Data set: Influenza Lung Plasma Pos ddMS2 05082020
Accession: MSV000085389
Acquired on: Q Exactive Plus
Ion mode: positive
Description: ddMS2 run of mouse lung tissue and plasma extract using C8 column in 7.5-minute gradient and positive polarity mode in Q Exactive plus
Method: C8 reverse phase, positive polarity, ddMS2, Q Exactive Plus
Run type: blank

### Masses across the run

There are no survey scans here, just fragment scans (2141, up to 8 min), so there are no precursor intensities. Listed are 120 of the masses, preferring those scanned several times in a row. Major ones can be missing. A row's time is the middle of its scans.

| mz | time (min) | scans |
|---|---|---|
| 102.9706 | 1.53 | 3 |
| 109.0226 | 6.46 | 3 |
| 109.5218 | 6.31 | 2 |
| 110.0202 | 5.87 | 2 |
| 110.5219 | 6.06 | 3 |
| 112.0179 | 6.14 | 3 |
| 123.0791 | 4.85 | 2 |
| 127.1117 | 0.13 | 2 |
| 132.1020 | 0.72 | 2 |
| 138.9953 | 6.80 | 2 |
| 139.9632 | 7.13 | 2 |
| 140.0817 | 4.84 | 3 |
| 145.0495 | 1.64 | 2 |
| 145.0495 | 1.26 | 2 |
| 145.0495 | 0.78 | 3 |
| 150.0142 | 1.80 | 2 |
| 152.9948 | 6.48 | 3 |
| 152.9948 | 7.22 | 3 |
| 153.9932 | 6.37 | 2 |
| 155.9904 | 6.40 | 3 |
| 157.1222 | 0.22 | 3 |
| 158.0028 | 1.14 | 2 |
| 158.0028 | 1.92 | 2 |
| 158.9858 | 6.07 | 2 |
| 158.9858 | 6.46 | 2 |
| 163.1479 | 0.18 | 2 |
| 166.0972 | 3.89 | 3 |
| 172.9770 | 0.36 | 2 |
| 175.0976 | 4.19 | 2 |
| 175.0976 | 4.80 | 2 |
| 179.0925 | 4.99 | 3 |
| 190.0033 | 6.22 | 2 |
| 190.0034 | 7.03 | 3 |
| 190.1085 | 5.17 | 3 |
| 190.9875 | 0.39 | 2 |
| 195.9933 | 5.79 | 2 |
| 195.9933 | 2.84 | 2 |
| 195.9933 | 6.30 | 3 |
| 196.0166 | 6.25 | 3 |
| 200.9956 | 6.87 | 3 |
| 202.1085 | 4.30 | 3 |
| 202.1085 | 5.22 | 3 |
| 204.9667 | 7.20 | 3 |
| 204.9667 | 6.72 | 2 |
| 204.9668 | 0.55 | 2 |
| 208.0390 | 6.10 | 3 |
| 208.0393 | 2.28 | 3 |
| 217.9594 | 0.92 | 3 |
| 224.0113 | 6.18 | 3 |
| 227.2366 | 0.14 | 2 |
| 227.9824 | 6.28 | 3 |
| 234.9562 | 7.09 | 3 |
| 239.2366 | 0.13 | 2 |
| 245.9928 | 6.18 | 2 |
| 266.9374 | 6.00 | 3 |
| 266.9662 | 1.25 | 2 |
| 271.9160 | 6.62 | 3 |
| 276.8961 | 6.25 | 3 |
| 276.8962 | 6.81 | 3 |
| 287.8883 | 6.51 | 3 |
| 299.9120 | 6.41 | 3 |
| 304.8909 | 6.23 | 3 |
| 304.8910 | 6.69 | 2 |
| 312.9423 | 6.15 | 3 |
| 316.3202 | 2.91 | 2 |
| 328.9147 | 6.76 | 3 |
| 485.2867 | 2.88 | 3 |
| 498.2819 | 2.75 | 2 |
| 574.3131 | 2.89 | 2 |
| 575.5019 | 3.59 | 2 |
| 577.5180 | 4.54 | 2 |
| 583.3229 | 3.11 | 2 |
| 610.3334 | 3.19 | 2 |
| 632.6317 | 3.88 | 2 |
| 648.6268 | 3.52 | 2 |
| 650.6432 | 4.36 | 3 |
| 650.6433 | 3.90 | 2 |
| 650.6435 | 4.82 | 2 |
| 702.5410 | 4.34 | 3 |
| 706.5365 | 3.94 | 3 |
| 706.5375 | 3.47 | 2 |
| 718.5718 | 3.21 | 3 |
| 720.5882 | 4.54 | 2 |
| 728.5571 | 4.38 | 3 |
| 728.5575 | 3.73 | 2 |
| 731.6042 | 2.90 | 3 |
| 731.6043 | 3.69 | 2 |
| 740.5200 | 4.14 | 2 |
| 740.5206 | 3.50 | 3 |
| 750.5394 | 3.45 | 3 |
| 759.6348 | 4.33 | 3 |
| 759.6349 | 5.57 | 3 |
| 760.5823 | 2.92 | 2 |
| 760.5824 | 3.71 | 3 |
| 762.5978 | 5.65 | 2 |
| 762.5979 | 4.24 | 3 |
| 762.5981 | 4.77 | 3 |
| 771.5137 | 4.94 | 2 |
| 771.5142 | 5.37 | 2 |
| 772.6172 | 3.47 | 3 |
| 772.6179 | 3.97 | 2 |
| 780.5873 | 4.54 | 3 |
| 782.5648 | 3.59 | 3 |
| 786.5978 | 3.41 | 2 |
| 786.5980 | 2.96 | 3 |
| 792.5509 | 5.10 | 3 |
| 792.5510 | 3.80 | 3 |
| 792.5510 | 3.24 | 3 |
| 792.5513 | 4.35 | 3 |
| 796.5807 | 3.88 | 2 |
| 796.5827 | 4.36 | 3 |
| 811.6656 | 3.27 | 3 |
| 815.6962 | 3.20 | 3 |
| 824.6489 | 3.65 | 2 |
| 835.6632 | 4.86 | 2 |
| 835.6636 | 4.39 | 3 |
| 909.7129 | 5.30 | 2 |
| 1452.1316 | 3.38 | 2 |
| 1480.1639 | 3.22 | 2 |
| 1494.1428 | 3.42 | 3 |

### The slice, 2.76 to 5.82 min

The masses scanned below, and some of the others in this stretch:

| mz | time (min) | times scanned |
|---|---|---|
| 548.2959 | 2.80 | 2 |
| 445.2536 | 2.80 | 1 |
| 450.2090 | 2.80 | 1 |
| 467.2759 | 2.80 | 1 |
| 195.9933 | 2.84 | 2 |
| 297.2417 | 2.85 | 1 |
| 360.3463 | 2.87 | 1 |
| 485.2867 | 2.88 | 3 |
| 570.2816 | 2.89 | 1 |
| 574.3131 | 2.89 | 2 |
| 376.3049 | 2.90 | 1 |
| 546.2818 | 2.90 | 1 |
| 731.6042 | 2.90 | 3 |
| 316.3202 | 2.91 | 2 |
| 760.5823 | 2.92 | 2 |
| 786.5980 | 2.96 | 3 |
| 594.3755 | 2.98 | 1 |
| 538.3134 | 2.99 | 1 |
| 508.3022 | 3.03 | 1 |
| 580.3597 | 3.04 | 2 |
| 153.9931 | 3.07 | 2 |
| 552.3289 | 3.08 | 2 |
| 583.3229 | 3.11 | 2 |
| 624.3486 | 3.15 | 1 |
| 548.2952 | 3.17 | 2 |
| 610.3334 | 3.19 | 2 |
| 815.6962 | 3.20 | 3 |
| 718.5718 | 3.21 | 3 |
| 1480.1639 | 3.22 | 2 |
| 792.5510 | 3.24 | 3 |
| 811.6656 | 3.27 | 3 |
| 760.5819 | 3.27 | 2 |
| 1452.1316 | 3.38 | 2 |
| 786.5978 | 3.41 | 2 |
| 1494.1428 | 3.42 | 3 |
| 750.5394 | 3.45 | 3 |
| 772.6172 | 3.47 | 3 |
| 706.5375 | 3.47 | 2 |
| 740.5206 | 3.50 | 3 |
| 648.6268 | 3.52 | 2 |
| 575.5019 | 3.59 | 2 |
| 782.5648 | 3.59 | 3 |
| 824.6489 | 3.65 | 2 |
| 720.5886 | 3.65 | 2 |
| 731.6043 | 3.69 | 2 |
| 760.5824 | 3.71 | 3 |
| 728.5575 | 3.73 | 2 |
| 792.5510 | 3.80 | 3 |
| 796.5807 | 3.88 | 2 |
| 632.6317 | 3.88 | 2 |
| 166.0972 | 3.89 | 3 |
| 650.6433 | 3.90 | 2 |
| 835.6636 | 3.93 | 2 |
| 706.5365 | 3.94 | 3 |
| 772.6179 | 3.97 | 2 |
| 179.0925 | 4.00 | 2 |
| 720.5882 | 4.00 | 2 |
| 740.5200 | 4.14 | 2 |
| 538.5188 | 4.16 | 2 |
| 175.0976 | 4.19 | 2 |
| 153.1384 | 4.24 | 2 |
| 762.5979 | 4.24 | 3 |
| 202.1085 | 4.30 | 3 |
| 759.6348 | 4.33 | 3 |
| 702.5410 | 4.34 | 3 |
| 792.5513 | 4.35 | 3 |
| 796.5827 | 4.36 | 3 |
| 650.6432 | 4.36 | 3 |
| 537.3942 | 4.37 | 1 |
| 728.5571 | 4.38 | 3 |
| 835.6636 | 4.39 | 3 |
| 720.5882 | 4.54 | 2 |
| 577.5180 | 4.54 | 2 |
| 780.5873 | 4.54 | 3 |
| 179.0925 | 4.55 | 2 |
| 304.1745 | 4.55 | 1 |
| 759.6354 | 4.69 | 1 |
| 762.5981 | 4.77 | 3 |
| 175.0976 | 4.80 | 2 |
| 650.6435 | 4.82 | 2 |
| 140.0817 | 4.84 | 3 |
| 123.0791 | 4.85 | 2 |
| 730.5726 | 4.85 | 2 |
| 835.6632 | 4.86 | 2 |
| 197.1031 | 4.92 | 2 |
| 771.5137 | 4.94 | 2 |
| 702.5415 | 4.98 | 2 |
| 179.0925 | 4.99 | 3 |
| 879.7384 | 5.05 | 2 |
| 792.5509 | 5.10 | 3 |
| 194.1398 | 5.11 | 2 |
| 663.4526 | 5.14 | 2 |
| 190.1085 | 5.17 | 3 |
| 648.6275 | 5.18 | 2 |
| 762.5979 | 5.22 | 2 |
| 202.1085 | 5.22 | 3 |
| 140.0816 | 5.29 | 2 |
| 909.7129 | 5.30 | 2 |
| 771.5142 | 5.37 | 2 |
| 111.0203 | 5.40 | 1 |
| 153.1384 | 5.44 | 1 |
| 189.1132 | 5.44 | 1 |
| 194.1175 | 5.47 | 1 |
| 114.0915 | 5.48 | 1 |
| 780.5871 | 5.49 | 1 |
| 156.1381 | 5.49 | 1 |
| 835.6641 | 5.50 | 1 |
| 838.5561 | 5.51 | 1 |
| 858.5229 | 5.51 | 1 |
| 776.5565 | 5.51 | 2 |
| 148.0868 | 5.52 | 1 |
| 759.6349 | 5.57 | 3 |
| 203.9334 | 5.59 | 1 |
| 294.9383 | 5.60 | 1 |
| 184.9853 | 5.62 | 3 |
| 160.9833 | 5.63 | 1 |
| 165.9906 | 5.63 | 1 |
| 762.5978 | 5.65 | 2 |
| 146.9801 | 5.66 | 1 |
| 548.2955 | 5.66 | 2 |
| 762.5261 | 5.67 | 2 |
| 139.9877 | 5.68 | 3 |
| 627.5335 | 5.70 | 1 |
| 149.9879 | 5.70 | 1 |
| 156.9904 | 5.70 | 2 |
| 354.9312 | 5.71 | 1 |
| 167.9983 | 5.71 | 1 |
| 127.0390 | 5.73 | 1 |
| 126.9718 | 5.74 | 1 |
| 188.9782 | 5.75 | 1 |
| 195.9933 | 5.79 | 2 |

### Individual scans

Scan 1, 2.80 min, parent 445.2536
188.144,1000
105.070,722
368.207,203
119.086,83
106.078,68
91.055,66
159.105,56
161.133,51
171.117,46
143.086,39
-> Fragments with one fitting formula: 161.133 C12H17+, 119.086 C9H11+, 105.070 C8H9+, 91.055 C7H7+. Candidate ion formulas, none certain: C21H37N2O8+ 0.42.

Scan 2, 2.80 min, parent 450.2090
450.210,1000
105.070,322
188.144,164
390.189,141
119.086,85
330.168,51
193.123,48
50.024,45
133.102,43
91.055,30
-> Fragments with one fitting formula: 133.102 C10H13+, 119.086 C9H11+, 105.070 C8H9+, 91.055 C7H7+.

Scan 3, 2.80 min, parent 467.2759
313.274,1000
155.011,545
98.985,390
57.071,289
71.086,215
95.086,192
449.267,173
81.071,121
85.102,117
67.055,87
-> Mass differences fit H2O to 449.267. Ion formula probably C22H44O8P+.

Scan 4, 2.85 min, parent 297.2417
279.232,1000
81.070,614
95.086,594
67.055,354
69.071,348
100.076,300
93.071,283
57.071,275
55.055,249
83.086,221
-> Mass differences fit H2O to 279.232. Composition C18H33O3+; not identified further.

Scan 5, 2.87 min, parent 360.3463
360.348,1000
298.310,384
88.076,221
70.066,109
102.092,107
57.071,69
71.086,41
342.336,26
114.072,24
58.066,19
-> C21H46NO3+; most likely C21H45NO3 as [M+H]+. No structure assigned.
Candidates for C21H45NO3 [M+H]+, with the chance of each: 0.22 CCCCCCCCCCCCCCCN(CCO)CCOCCO (in silico) | 0.78 not listed

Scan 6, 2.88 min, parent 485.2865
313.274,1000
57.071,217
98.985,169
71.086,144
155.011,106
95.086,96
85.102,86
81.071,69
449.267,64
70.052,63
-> [M+H]+ of LPG 16:0, C22H45O9P.

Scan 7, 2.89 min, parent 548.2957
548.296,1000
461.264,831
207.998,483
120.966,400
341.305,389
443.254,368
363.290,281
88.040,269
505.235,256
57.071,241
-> Composition C24H48NNaO9P+; not identified further. Class: Glycerophospholipids.

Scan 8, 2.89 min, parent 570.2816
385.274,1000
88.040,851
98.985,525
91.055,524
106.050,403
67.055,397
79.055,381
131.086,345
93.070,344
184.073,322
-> Composition C28H45NO9P+; not identified further.

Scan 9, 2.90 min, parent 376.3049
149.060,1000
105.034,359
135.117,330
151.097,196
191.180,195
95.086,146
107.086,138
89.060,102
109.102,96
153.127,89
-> C20H42NO5+; most likely C20H38O5 as [M+NH4]+. No structure assigned.

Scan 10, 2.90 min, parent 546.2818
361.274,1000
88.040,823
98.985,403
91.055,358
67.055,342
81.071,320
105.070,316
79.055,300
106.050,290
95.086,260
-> Tentatively the lipid LPS 20:4 (C26H44NO9P, [M+H]+).

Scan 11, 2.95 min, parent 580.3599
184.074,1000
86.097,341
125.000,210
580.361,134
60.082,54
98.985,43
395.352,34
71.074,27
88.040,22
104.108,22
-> C28H55NO9P+; most likely C28H54NO9P as [M+H]+. No structure assigned.

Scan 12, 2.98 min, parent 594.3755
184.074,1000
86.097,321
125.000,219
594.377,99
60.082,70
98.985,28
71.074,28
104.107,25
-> Likely the lipid PC 21:1;O (C29H57NO9P, [M]+).

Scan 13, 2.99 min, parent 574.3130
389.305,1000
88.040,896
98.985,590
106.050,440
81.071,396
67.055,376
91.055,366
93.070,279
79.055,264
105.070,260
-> Tentatively the lipid LPS 22:4 (C28H48NO9P, [M+H]+).

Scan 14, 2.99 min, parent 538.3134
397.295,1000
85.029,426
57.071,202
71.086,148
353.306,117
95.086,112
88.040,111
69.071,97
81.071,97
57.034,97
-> Ion formula probably C25H49NO9P+.

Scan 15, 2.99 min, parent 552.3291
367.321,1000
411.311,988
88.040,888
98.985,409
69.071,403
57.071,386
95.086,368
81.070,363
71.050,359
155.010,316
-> Ion formula probably C26H51NO9P+. Class: Glycerophospholipids.

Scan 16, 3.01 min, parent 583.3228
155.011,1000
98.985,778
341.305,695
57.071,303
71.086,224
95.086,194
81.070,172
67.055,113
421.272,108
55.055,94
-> Mass differences fit C6H10O5 to 421.272. Likely the lipid LPI 18:0 (C27H53O12P, [M+H-H2O]+).

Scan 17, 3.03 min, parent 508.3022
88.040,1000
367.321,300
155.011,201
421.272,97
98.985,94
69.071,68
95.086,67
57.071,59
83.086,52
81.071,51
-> Ion formula probably C24H47NO8P+.

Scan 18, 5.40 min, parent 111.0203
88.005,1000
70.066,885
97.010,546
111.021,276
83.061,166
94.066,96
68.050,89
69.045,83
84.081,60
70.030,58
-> Unassigned.

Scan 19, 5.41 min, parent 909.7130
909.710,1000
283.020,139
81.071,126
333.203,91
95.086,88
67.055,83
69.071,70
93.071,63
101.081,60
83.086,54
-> Fragments with one fitting formula: 95.086 C7H11+, 93.071 C7H9+, 81.071 C6H9+, 69.071 C5H9+, 67.055 C5H7+.

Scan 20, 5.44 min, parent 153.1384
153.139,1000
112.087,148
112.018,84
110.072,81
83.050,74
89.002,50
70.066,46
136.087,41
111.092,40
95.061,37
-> Mass differences fit C3H6 to 111.092. Ion formula probably C9H17N2+. This scan alone may not settle the call.

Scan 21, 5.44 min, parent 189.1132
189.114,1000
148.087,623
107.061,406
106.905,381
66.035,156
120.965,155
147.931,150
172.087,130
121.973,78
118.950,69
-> Mass differences fit NH3 to 172.087. Composition C10H13N4+; not identified further. This scan alone may not settle the call.

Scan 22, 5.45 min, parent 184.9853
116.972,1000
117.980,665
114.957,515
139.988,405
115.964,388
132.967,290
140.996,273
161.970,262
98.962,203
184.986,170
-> Reads as inorganic or metal-containing ion.

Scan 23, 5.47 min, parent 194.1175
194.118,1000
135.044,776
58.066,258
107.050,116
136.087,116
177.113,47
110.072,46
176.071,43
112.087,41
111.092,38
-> Mass differences fit C3H9N to 135.044. C11H16NO2+; most likely C11H15NO2 as [M+H]+. No structure assigned. This scan alone may not settle the call.

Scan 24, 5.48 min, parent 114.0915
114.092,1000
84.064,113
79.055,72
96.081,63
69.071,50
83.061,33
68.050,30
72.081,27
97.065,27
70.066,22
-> Mass differences fit H2O to 96.081, H2O + NH3 to 79.055, CH3NO to 69.071, C2H6O to 68.050. Composition C6H12NO+; not identified further.

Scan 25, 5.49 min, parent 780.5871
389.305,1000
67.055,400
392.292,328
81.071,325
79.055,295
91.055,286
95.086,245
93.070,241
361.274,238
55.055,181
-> Composition C45H83NO7P+; not identified further.

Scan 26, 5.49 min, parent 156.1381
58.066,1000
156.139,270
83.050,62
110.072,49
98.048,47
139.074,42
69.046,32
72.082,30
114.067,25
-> [M+H]+ of C9H17NO, probably Triacetonamine, CC1(C)CC(=O)CC(C)(C)N1.
Candidates for C9H17NO [M+H]+, with the chance of each: 0.86 Triacetonamine, CC1(C)CC(=O)CC(C)(C)N1 | 0.14 not listed

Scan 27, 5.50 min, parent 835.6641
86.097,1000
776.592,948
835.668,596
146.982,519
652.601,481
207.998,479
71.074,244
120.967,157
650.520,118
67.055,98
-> C47H93N2NaO6P+; most likely C47H93N2O6P as [M+Na]+. No structure assigned.

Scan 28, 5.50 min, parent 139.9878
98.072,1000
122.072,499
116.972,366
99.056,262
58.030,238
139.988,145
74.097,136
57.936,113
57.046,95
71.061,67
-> Unassigned.

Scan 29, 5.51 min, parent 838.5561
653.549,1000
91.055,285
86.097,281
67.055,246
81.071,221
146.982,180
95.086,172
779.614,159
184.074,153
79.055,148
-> Ion formula probably C46H81NO10P+.

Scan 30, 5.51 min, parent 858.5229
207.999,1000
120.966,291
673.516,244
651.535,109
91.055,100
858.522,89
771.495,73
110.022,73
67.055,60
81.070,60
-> Likely the lipid PS 40:6 (C46H78NO10P, [M+Na]+). Another ion of the same compound would help confirm this.

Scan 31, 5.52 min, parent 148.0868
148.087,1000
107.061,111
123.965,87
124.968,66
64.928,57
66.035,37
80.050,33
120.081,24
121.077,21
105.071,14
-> Mass differences fit HCN to 121.077. Composition C8H10N3+; not identified further.

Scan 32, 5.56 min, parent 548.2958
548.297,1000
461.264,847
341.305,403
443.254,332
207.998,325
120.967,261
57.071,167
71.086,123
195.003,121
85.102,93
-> Composition C24H48NNaO9P+; not identified further.

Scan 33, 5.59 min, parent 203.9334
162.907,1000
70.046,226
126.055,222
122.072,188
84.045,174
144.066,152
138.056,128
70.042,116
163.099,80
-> Not annotated.

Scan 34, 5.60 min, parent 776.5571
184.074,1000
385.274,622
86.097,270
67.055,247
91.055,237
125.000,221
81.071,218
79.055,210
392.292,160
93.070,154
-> Ion formula probably C45H79NO7P+. Class: Glycerophospholipids.

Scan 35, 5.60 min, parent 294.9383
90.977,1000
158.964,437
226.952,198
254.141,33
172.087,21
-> Reads as salt cluster ion.

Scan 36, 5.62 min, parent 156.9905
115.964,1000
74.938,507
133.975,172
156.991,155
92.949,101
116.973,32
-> Reads as inorganic or metal-containing ion.

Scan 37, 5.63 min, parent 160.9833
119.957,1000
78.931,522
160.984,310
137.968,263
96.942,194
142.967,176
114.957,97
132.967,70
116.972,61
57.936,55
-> Reads as inorganic or metal-containing ion.

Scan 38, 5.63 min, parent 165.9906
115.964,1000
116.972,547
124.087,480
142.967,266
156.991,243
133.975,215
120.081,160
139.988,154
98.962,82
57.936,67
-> Reads as inorganic or metal-containing ion.

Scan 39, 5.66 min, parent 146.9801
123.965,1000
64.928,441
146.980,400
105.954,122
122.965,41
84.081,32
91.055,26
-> Reads as inorganic or metal-containing ion.

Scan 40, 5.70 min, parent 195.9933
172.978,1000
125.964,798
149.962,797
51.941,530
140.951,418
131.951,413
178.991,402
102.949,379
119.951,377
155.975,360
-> Reads as inorganic or metal-containing ion.

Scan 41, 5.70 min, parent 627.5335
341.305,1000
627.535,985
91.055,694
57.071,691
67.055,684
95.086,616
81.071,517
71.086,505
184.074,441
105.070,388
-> Fragments with one fitting formula: 95.086 C7H11+, 91.055 C7H7+, 81.071 C6H9+, 67.055 C5H7+, 57.071 C4H9+. Possible markers: 91.055 (benzyl or tropylium).

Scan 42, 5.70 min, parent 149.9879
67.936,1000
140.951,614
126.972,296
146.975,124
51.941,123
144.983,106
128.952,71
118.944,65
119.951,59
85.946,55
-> Reads as inorganic or metal-containing ion.

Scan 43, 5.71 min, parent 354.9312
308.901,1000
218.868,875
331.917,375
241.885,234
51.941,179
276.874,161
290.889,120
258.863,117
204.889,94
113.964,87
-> Reads as inorganic or metal-containing ion.

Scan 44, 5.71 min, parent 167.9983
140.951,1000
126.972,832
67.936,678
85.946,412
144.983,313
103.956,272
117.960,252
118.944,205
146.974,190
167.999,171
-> Reads as inorganic or metal-containing ion.

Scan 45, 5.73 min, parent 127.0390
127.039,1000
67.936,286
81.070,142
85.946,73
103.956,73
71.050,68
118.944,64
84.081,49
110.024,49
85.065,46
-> Fragments with one fitting formula: 71.050 C4H7O+.

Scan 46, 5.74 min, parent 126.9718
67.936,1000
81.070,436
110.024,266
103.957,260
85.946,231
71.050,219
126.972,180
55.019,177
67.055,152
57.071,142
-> Reads as chromium adduct ion (CrC2H5NO2+).

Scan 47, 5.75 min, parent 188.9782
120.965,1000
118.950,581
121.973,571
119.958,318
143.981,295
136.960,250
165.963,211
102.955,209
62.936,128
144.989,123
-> Reads as inorganic or metal-containing ion.

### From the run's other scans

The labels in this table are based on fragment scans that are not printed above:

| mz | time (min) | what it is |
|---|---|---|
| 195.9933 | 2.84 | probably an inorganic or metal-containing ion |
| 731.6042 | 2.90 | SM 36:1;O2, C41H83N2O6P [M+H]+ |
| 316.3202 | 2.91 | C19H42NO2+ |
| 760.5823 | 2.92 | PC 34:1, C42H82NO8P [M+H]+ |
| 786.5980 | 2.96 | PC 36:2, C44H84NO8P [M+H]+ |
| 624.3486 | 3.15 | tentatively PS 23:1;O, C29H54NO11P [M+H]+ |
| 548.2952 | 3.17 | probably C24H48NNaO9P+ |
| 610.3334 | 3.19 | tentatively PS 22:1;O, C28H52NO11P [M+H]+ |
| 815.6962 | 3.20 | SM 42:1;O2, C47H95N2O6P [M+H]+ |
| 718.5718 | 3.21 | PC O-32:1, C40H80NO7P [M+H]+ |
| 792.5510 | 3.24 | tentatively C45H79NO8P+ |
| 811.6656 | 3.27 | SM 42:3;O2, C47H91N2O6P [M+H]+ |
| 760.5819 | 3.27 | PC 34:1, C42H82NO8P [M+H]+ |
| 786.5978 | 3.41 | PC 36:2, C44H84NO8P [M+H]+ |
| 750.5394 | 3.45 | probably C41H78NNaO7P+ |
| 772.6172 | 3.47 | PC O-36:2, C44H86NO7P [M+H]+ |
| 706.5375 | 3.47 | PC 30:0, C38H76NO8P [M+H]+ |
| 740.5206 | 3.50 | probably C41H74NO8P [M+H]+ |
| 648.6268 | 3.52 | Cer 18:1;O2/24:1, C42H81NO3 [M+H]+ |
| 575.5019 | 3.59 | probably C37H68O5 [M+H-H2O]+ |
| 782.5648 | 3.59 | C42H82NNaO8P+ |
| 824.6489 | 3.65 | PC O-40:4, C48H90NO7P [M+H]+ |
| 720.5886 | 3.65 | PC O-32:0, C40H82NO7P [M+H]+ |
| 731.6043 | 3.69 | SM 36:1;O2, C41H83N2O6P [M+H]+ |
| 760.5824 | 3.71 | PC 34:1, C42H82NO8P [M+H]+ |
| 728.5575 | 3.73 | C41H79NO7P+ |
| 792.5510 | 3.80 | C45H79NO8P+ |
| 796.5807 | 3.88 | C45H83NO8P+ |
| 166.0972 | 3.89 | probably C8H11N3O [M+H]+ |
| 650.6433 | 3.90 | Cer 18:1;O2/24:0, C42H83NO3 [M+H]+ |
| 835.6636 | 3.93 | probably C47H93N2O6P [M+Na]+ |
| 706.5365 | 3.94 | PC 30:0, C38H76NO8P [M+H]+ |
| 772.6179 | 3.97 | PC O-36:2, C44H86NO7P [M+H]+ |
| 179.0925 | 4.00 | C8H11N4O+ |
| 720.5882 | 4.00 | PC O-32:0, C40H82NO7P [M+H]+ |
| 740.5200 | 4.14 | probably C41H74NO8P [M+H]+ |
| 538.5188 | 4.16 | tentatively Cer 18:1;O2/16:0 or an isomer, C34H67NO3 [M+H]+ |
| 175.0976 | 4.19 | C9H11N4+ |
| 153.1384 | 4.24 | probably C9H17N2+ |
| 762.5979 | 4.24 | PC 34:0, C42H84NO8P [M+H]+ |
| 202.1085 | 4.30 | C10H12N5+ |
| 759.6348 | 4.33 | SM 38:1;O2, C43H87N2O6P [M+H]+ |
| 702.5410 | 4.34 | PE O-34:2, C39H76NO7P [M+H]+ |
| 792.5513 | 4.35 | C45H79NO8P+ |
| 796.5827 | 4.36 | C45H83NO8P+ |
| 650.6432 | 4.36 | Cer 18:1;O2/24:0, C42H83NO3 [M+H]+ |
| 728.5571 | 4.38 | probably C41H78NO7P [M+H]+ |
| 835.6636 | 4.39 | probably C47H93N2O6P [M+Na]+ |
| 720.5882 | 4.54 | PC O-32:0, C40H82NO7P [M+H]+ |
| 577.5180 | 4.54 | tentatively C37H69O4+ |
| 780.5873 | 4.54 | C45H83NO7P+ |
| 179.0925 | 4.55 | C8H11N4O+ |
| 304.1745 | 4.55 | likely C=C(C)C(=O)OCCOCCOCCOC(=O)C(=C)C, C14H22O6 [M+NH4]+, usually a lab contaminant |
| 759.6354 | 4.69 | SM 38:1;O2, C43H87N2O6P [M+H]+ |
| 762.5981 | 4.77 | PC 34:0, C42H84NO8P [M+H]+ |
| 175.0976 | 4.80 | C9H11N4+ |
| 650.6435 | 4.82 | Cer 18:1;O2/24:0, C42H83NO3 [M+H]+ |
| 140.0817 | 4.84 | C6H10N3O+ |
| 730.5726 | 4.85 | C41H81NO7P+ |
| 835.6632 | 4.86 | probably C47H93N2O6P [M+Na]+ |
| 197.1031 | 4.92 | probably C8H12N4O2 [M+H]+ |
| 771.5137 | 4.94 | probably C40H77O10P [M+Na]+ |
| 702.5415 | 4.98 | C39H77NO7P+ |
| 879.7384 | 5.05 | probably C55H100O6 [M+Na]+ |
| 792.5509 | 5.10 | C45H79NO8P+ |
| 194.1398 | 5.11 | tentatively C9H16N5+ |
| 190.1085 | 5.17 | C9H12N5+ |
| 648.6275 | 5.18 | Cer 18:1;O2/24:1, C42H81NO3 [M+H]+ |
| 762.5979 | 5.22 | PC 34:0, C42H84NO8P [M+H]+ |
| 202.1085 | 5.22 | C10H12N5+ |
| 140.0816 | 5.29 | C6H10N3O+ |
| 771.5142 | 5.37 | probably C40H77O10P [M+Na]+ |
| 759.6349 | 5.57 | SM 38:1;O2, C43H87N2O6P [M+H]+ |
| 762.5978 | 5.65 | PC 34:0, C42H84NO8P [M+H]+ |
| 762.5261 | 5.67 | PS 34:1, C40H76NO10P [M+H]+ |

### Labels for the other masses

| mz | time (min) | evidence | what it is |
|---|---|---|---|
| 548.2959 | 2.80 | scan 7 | C24H48NNaO9P+ |
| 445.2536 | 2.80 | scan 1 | unknown |
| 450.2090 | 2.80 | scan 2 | unknown |
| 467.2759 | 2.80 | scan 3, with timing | probably [M+H-H2O]+ of the molecule that gives 485.2867 (LPG 16:0) |
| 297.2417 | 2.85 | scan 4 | C18H33O3+ |
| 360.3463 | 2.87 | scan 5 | probably C21H45NO3 [M+H]+ |
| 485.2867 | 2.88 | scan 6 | LPG 16:0, C22H45O9P [M+H]+ |
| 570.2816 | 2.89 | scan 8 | C28H45NO9P+ |
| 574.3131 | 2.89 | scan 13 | tentatively LPS 22:4, C28H48NO9P [M+H]+ |
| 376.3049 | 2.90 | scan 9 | probably C20H38O5 [M+NH4]+ |
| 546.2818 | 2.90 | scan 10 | tentatively LPS 20:4, C26H44NO9P [M+H]+ |
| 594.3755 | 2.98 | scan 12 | likely PC 21:1;O, C29H57NO9P [M]+ |
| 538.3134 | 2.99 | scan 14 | tentatively C25H49NO9P+ |
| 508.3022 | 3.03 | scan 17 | tentatively C24H47NO8P+ |
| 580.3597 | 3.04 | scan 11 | probably C28H54NO9P [M+H]+ |
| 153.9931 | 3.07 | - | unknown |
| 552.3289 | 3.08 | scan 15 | tentatively C26H51NO9P+ |
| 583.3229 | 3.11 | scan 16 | likely LPI 18:0, C27H53O12P [M+H-H2O]+ |
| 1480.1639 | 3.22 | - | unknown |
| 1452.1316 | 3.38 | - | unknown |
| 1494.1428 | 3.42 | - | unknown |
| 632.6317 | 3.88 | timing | probably [M+H-H2O]+ of the molecule that gives 650.6433 (Cer 18:1;O2/24:0) |
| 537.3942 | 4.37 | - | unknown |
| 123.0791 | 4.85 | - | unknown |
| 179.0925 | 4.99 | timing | probably [M+H-H2O]+ of the molecule that gives 197.1031 (C8H12N4O2) |
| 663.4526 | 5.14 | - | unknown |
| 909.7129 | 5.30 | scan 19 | unknown |
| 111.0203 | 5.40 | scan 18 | unknown |
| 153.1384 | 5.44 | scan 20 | tentatively C9H17N2+ |
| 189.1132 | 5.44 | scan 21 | probably C10H13N4+ |
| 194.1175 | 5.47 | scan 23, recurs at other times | probably C11H15NO2 [M+H]+ (perhaps background, or a peak's tail) |
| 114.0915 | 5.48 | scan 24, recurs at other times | C6H12NO+ (perhaps background, or a peak's tail) |
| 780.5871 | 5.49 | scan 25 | C45H83NO7P+ |
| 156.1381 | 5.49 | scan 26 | likely Triacetonamine, C9H17NO [M+H]+, usually a lab contaminant |
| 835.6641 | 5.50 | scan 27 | probably C47H93N2O6P [M+Na]+ |
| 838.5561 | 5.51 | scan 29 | tentatively C46H81NO10P+ |
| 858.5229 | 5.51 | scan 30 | likely PS 40:6, C46H78NO10P [M+Na]+ |
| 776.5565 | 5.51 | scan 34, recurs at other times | tentatively C45H79NO7P+ (perhaps background, or a peak's tail) |
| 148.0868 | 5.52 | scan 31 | probably C8H10N3+ |
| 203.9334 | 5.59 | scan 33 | unknown |
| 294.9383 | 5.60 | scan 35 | probably a salt cluster ion |
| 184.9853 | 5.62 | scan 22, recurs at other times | probably an inorganic or metal-containing ion (perhaps background, or a peak's tail) |
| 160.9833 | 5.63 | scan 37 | probably an inorganic or metal-containing ion |
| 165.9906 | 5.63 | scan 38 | probably an inorganic or metal-containing ion |
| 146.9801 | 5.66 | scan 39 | probably an inorganic or metal-containing ion |
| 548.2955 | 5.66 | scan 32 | probably C24H48NNaO9P+ |
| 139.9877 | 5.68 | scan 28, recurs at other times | unknown (perhaps background, or a peak's tail) |
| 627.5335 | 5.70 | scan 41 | unknown |
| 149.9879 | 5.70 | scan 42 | probably an inorganic or metal-containing ion |
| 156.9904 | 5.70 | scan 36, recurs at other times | probably an inorganic or metal-containing ion (perhaps background, or a peak's tail) |
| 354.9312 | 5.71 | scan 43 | probably an inorganic or metal-containing ion |
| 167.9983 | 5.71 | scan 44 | probably an inorganic or metal-containing ion |
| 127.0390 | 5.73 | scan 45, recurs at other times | unknown (perhaps background, or a peak's tail) |
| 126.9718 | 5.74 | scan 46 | probably a chromium adduct ion |
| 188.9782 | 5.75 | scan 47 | probably an inorganic or metal-containing ion |
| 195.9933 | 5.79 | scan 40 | probably an inorganic or metal-containing ion |

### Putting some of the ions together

- At 2.88 min, 2 masses probably come from one molecule, LPG 16:0 (C22H45O9P): 485.2867 [M+H]+ and 467.2759 [M+H-H2O]+.
- At 3.90 min, 2 masses probably come from one molecule, Cer 18:1;O2/24:0 (C42H83NO3): 650.6433 [M+H]+ and 632.6317 [M+H-H2O]+.
- At 4.92 min, 2 masses probably come from one molecule, C8H12N4O2: 197.1031 [M+H]+ and 179.0925 [M+H-H2O]+.